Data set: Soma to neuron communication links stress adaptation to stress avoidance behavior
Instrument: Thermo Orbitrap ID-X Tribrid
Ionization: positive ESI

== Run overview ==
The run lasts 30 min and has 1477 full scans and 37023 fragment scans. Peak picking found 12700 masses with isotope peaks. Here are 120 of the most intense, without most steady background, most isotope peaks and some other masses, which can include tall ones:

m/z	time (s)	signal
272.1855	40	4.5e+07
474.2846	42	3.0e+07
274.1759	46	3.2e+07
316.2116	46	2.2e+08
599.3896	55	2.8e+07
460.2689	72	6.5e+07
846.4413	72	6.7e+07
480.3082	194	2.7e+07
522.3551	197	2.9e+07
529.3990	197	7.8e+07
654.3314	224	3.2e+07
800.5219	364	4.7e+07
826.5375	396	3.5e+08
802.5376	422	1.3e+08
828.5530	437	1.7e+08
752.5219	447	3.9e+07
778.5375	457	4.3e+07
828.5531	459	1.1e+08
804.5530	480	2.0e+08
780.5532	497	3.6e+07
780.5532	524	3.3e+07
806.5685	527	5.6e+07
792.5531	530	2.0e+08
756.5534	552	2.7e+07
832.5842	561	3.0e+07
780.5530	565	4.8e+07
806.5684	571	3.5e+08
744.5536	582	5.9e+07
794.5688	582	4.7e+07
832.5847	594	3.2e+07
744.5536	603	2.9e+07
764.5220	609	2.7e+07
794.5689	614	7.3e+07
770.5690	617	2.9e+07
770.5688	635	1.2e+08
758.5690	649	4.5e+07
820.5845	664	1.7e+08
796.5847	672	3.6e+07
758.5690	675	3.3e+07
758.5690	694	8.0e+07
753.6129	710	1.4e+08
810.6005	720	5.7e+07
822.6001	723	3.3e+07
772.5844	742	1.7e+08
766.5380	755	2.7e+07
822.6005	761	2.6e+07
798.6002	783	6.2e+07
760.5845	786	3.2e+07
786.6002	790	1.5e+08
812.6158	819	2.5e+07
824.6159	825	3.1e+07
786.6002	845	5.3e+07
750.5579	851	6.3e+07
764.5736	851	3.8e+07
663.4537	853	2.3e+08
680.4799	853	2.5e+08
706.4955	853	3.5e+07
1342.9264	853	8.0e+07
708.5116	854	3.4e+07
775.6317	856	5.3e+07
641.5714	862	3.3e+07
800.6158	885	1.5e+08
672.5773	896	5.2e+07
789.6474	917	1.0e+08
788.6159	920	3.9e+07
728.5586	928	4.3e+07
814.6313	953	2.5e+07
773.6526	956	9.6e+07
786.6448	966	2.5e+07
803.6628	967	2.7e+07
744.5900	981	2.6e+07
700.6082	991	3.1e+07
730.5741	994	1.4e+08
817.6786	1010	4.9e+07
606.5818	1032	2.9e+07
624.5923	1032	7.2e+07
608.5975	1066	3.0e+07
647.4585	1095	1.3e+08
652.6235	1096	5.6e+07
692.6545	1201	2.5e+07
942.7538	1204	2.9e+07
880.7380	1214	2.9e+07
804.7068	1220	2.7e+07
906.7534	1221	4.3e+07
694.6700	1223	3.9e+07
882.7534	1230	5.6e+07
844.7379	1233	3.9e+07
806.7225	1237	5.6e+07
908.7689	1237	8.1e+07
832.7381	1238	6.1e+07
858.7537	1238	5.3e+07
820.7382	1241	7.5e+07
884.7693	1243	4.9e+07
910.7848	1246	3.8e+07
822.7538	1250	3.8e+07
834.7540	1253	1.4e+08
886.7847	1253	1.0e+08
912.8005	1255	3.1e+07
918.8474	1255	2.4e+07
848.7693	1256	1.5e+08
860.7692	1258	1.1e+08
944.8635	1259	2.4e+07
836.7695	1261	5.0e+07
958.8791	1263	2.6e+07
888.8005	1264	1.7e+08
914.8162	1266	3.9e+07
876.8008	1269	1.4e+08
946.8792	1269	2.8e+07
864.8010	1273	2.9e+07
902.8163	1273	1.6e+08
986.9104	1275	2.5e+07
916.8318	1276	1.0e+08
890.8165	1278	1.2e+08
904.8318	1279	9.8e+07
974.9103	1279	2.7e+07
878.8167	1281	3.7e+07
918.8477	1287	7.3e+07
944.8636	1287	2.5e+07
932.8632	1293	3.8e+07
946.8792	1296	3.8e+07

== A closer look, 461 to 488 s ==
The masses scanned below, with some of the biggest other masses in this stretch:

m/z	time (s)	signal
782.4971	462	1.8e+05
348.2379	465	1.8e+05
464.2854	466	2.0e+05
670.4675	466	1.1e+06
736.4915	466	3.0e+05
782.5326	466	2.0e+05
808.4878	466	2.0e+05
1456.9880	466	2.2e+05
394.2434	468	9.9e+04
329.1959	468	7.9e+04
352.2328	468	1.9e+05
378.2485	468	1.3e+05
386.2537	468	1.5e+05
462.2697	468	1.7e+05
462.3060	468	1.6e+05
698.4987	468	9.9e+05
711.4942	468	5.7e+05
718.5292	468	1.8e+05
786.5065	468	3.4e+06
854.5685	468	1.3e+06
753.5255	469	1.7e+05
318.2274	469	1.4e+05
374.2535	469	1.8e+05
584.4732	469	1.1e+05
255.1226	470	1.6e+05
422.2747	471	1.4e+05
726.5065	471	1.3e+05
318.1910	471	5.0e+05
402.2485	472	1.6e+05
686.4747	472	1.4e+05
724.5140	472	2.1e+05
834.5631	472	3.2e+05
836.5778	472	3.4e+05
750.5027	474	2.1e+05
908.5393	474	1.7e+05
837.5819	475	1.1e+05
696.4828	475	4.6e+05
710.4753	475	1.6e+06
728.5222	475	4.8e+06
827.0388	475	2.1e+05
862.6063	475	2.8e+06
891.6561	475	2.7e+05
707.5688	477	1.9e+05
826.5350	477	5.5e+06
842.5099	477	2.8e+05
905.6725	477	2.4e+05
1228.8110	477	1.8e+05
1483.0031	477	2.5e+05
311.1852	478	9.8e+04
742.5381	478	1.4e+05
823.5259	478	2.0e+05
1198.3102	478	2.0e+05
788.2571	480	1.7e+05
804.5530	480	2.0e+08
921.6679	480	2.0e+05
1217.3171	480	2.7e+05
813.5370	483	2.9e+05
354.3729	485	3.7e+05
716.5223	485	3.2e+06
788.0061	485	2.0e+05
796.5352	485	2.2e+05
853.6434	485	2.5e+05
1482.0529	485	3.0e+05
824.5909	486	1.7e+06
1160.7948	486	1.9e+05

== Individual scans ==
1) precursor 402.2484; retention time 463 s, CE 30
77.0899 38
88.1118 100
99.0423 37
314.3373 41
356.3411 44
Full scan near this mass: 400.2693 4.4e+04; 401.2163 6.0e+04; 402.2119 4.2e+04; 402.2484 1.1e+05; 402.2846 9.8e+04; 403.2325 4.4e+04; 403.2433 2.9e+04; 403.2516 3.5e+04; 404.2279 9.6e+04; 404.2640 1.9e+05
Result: Ion formula probably C20H36NO7+. Another ion of the same compound would help confirm this. Some main peaks are unassigned, so the spectrum may be mixed. The spectrum may be mixed.

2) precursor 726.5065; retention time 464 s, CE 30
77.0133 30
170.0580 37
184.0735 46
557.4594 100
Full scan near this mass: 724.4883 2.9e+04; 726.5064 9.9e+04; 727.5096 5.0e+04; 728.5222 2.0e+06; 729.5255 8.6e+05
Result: Ion C40H73NO8P+, likely [M+H]+ of C40H72NO8P; structure open. Likely class: Glycerophospholipids.
Ranked candidates for C40H72NO8P [M+H]+:
- CCC=CCC=CCC=CCC=CCCCCC(=O)OC(COC(=O)CCCCCCCCCCCCCC)COP(=O)(O)OCCN(C)C (0.18)
- CCC=CCC=CCC=CCC=CCCCCC(=O)OCC(COP(=O)(O)OCCN(C)C)OC(=O)CCCCCCCCCCCCCC (0.10)
- something else (0.72)
Peak assignments:
- 557.4594 C39H59NO+•
- 184.0735 C5H15NO4P+
- 170.0580 C4H13NO4P+

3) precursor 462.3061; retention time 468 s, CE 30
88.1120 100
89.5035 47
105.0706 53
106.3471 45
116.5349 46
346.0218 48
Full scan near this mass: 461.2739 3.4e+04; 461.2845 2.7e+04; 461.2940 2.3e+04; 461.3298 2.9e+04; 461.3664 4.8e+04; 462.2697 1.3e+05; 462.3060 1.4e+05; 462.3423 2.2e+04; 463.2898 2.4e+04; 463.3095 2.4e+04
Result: Ion formula probably C23H44NO8+. Another ion of the same compound would help confirm this. Some main peaks are unassigned, so the spectrum may be mixed. The spectrum may be mixed.

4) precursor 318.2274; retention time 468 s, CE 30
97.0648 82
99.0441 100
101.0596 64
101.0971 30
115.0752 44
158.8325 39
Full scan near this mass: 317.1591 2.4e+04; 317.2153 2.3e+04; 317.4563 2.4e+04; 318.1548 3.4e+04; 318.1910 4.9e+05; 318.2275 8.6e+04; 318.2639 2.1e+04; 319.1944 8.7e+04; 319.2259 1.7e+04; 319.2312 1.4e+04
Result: Ion formula probably C16H32NO5+. A better scan would help confirm this. The spectrum may be mixed.
Peak assignments:
- 115.0752 C6H11O2+
- 101.0596 C5H9O2+
- 99.0441 C5H7O2+
- 97.0648 C6H9O+

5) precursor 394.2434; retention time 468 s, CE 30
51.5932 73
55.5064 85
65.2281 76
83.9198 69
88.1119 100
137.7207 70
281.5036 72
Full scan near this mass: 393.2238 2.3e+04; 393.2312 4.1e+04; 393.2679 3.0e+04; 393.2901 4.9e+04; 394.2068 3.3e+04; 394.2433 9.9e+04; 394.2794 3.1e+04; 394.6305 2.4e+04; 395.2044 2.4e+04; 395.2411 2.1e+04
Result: Ion formula probably C18H36NO8+. Another ion of the same compound would help confirm this. Some main peaks are unassigned, so the spectrum may be mixed. The spectrum may be mixed.

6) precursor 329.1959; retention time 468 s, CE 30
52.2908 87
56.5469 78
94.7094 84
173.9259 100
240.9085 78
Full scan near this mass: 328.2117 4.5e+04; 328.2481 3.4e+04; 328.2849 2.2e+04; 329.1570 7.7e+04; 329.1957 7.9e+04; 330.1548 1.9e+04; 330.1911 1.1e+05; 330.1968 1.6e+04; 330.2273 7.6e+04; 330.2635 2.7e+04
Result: Ion formula probably C17H29O6+. Another ion of the same compound would help confirm this. Some main peaks are unassigned, so the spectrum may be mixed. The spectrum may be mixed.

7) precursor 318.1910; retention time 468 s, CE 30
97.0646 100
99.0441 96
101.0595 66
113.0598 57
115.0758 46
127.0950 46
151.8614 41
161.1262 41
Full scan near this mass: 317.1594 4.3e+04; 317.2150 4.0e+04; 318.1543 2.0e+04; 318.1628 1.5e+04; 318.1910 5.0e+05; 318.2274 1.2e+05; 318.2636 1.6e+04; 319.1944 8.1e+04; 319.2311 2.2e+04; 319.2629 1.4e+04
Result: Ion formula probably C15H28NO6+.
Peak assignments:
- 115.0758 C6H11O2+
- 113.0598 C6H9O2+
- 101.0595 C5H9O2+
- 99.0441 C5H7O2+
- 97.0646 C6H9O+

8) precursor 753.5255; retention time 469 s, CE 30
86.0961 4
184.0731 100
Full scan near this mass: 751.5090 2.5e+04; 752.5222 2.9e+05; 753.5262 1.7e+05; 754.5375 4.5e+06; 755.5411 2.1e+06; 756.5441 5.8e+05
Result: Probably PC 34:5, C42H74NO8P, as [M+H]+. The selected precursor is its M+1 isotope peak.

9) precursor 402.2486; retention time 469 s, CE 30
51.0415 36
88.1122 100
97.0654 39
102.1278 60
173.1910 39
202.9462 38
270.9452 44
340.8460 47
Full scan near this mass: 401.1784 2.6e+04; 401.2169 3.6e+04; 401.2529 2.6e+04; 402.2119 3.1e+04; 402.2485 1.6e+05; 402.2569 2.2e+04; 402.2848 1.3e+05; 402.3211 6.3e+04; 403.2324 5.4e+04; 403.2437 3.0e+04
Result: Ion formula probably C20H36NO7+. Another ion of the same compound would help confirm this. The spectrum may be mixed.

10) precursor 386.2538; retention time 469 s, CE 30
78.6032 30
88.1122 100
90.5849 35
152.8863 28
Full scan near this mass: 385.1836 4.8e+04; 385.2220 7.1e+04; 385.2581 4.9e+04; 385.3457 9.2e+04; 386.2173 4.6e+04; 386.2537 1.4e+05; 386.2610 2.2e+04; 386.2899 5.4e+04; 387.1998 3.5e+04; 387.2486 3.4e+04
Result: Composition C20H36NO6+; not identified further. A better scan would help confirm this. The spectrum may be mixed.

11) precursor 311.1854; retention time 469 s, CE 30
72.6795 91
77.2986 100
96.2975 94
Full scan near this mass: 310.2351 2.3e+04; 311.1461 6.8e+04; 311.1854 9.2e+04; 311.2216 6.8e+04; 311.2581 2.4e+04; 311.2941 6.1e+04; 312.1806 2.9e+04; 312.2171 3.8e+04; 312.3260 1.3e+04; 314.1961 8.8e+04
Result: Ion formula probably C17H27O5+. Another ion of the same compound would help confirm this. Some main peaks are unassigned, so the spectrum may be mixed. The spectrum may be mixed.

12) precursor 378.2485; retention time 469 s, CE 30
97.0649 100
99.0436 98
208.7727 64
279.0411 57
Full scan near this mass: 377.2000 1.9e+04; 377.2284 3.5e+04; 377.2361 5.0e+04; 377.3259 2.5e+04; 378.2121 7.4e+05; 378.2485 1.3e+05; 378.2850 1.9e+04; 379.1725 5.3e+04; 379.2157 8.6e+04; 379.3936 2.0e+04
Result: Ion formula probably C18H36NO7+. The spectrum may be mixed.
Peak assignments:
- 99.0436 C5H7O2+
- 97.0649 C6H9O+

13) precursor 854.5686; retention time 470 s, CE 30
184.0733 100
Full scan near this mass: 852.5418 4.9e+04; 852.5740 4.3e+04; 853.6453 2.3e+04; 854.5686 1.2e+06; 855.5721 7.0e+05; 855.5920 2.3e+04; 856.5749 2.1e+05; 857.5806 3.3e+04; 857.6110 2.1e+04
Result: [M+H]+ of PC 42:10, C50H80NO8P.
Peak assignments:
- 184.0733 C5H15NO4P+

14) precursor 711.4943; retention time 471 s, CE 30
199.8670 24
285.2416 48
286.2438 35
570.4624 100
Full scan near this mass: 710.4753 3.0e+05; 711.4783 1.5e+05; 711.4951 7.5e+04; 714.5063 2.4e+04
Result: Ion formula probably C40H72O8P+. Another ion of the same compound would help confirm this. The spectrum may be mixed.
Peak assignments:
- 570.4624 C37H62O4+•
- 285.2416 C17H33O3+

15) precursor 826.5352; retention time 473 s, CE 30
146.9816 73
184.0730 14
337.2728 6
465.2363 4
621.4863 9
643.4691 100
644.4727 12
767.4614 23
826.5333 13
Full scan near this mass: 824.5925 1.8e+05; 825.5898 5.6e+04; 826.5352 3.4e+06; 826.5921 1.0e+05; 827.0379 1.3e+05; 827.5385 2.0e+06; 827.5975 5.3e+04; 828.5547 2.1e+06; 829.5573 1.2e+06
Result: Ion C46H78NNaO8P+, likely [M+Na]+ of C46H78NO8P; structure open.
Peak assignments:
- 826.5333 C46H78NNaO8P+ precursor
- 767.4614 C43H69NaO8P+ (C3H9N lost)
- 621.4863 C41H65O4+
- 337.2728 C21H37O3+
- 146.9816 C2H5NaO4P+

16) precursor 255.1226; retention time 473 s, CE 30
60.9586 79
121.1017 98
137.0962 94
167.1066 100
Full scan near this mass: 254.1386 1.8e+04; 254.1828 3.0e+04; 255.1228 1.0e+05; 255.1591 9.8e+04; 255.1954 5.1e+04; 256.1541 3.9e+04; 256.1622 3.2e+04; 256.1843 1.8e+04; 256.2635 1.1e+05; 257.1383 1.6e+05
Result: Composition C13H19O5+; not identified further.
Peak assignments:
- 167.1066 C10H15O2+ (C3H4O3 lost)
- 137.0962 C9H13O+ (C4H6O4 lost)
- 121.1017 C9H13+ (C4H6O5 lost)

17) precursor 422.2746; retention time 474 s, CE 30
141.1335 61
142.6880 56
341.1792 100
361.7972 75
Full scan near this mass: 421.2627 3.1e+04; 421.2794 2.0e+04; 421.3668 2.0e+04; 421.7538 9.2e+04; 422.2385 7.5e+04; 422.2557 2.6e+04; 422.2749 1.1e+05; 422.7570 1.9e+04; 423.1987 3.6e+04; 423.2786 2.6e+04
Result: Ion formula probably C20H40NO8+. Another ion of the same compound would help confirm this. Some main peaks are unassigned, so the spectrum may be mixed. The spectrum may be mixed.

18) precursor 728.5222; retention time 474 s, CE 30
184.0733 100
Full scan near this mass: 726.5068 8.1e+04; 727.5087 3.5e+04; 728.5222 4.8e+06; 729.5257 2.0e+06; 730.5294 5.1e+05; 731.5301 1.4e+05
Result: [M+H]+ of PC 32:3, C40H74NO8P.
Peak assignments:
- 184.0733 C5H15NO4P+

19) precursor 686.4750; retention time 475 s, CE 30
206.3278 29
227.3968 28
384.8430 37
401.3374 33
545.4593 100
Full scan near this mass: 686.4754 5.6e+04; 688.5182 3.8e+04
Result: Ion formula probably C37H69NO8P+. A better scan would help confirm this.

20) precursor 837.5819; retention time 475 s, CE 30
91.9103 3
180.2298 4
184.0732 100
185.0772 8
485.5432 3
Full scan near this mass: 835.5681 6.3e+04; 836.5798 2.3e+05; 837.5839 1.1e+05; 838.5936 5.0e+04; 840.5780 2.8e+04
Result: Ion formula probably C47H83NO9P+.

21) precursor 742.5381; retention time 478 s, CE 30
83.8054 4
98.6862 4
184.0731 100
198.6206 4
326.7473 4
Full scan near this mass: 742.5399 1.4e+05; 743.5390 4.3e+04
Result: Ion C41H77NO8P+, likely [M+H]+ of C41H76NO8P; structure open. Likely class: Glycerophospholipids. A better scan would help confirm this.
Peak assignments:
- 184.0731 C5H15NO4P+

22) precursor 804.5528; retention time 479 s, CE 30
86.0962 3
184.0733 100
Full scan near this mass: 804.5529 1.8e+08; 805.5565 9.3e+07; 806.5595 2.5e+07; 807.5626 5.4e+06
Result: Comes out with scan 15, and the two masses fit one molecule, C46H78NO8P, as [M+Na]+ there and [M+H]+ here. [M+H]+ of PC 38:7, C46H78NO8P.
Peak assignments:
- 184.0733 C5H15NO4P+

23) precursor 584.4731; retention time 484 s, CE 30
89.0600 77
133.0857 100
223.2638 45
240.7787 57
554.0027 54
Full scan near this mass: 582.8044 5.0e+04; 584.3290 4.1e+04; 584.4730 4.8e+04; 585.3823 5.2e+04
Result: Ion C30H66NO9+, likely [M+NH4]+ of C30H62O9; structure open.
Ranked candidates for C30H62O9 [M+NH4]+:
- CCCCCCCCCCCCCCOCCOCCOCCOCCOCCOCCOCCOCCO (0.34)
- something else (0.66)
Peak assignments:
- 133.0857 C6H13O3+
- 89.0600 C4H9O2+

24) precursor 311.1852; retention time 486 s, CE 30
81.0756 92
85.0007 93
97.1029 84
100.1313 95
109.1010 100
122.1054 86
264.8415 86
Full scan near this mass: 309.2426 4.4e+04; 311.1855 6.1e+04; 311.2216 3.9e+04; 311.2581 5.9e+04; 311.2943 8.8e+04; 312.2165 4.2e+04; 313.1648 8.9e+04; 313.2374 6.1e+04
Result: Ion formula probably C17H27O5+. Another ion of the same compound would help confirm this. Some main peaks are unassigned, so the spectrum may be mixed. The spectrum may be mixed.

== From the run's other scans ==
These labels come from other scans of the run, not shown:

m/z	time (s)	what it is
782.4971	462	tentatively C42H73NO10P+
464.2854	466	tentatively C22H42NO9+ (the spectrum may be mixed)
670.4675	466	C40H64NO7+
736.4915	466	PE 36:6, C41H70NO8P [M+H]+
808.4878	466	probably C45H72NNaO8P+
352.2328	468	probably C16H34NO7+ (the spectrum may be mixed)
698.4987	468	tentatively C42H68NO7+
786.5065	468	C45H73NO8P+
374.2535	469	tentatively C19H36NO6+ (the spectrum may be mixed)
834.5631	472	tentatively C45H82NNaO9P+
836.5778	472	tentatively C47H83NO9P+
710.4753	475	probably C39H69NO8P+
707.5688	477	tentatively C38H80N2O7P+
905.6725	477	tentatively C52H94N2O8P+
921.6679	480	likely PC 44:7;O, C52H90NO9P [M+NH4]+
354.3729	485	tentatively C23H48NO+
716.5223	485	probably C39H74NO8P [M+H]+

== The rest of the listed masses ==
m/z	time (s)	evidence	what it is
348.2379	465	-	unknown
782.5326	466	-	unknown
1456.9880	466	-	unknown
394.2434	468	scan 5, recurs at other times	tentatively C18H36NO8+ (the spectrum may be mixed) (perhaps background, or a peak's tail)
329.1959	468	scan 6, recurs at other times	tentatively C17H29O6+ (the spectrum may be mixed) (perhaps background, or a peak's tail)
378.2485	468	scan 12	tentatively C18H36NO7+ (the spectrum may be mixed)
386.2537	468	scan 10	probably C20H36NO6+ (the spectrum may be mixed)
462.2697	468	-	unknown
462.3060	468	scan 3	tentatively C23H44NO8+ (the spectrum may be mixed)
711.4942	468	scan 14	tentatively C40H72O8P+ (the spectrum may be mixed)
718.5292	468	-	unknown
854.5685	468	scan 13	PC 42:10, C50H80NO8P [M+H]+
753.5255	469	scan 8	perhaps an isotope peak of C42H75NO8P+
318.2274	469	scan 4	tentatively C16H32NO5+ (the spectrum may be mixed)
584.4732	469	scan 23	probably C30H62O9 [M+NH4]+
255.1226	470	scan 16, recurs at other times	C13H19O5+ (perhaps background, or a peak's tail)
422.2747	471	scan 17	tentatively C20H40NO8+ (the spectrum may be mixed)
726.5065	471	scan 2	probably C40H72NO8P [M+H]+
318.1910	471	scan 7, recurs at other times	tentatively C15H28NO6+ (perhaps background, or a peak's tail)
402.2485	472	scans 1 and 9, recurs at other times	tentatively C20H36NO7+ (the spectrum may be mixed) (perhaps background, or a peak's tail)
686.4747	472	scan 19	tentatively C37H69NO8P+
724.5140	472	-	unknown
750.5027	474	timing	probably [M+Na]+ of the molecule that gives 728.5222 (PC 32:3)
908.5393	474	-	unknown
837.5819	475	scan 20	perhaps an isotope peak of C47H83NO9P+
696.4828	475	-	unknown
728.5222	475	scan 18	PC 32:3, C40H74NO8P [M+H]+
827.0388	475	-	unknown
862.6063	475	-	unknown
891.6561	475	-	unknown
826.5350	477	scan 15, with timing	probably [M+Na]+ of the molecule that gives 804.5530 (PC 38:7)
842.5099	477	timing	probably [M+K]+ of the molecule that gives 804.5530 (PC 38:7)
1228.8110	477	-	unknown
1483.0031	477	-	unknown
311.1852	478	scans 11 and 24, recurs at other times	tentatively C17H27O5+ (the spectrum may be mixed) (perhaps background, or a peak's tail)
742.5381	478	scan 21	probably C41H76NO8P [M+H]+
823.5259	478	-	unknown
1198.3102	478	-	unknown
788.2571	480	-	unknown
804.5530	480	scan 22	PC 38:7, C46H78NO8P [M+H]+
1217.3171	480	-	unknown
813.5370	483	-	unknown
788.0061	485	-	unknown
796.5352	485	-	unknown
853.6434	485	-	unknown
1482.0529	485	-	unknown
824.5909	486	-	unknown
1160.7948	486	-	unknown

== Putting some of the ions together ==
- At 475 s, 2 masses probably come from one molecule, PC 32:3 (C40H74NO8P): 728.5222 [M+H]+ and 750.5027 [M+Na]+.
- At 480 s, 3 masses probably come from one molecule, PC 38:7 (C46H78NO8P): 804.5530 [M+H]+, 826.5350 [M+Na]+ and 842.5099 [M+K]+.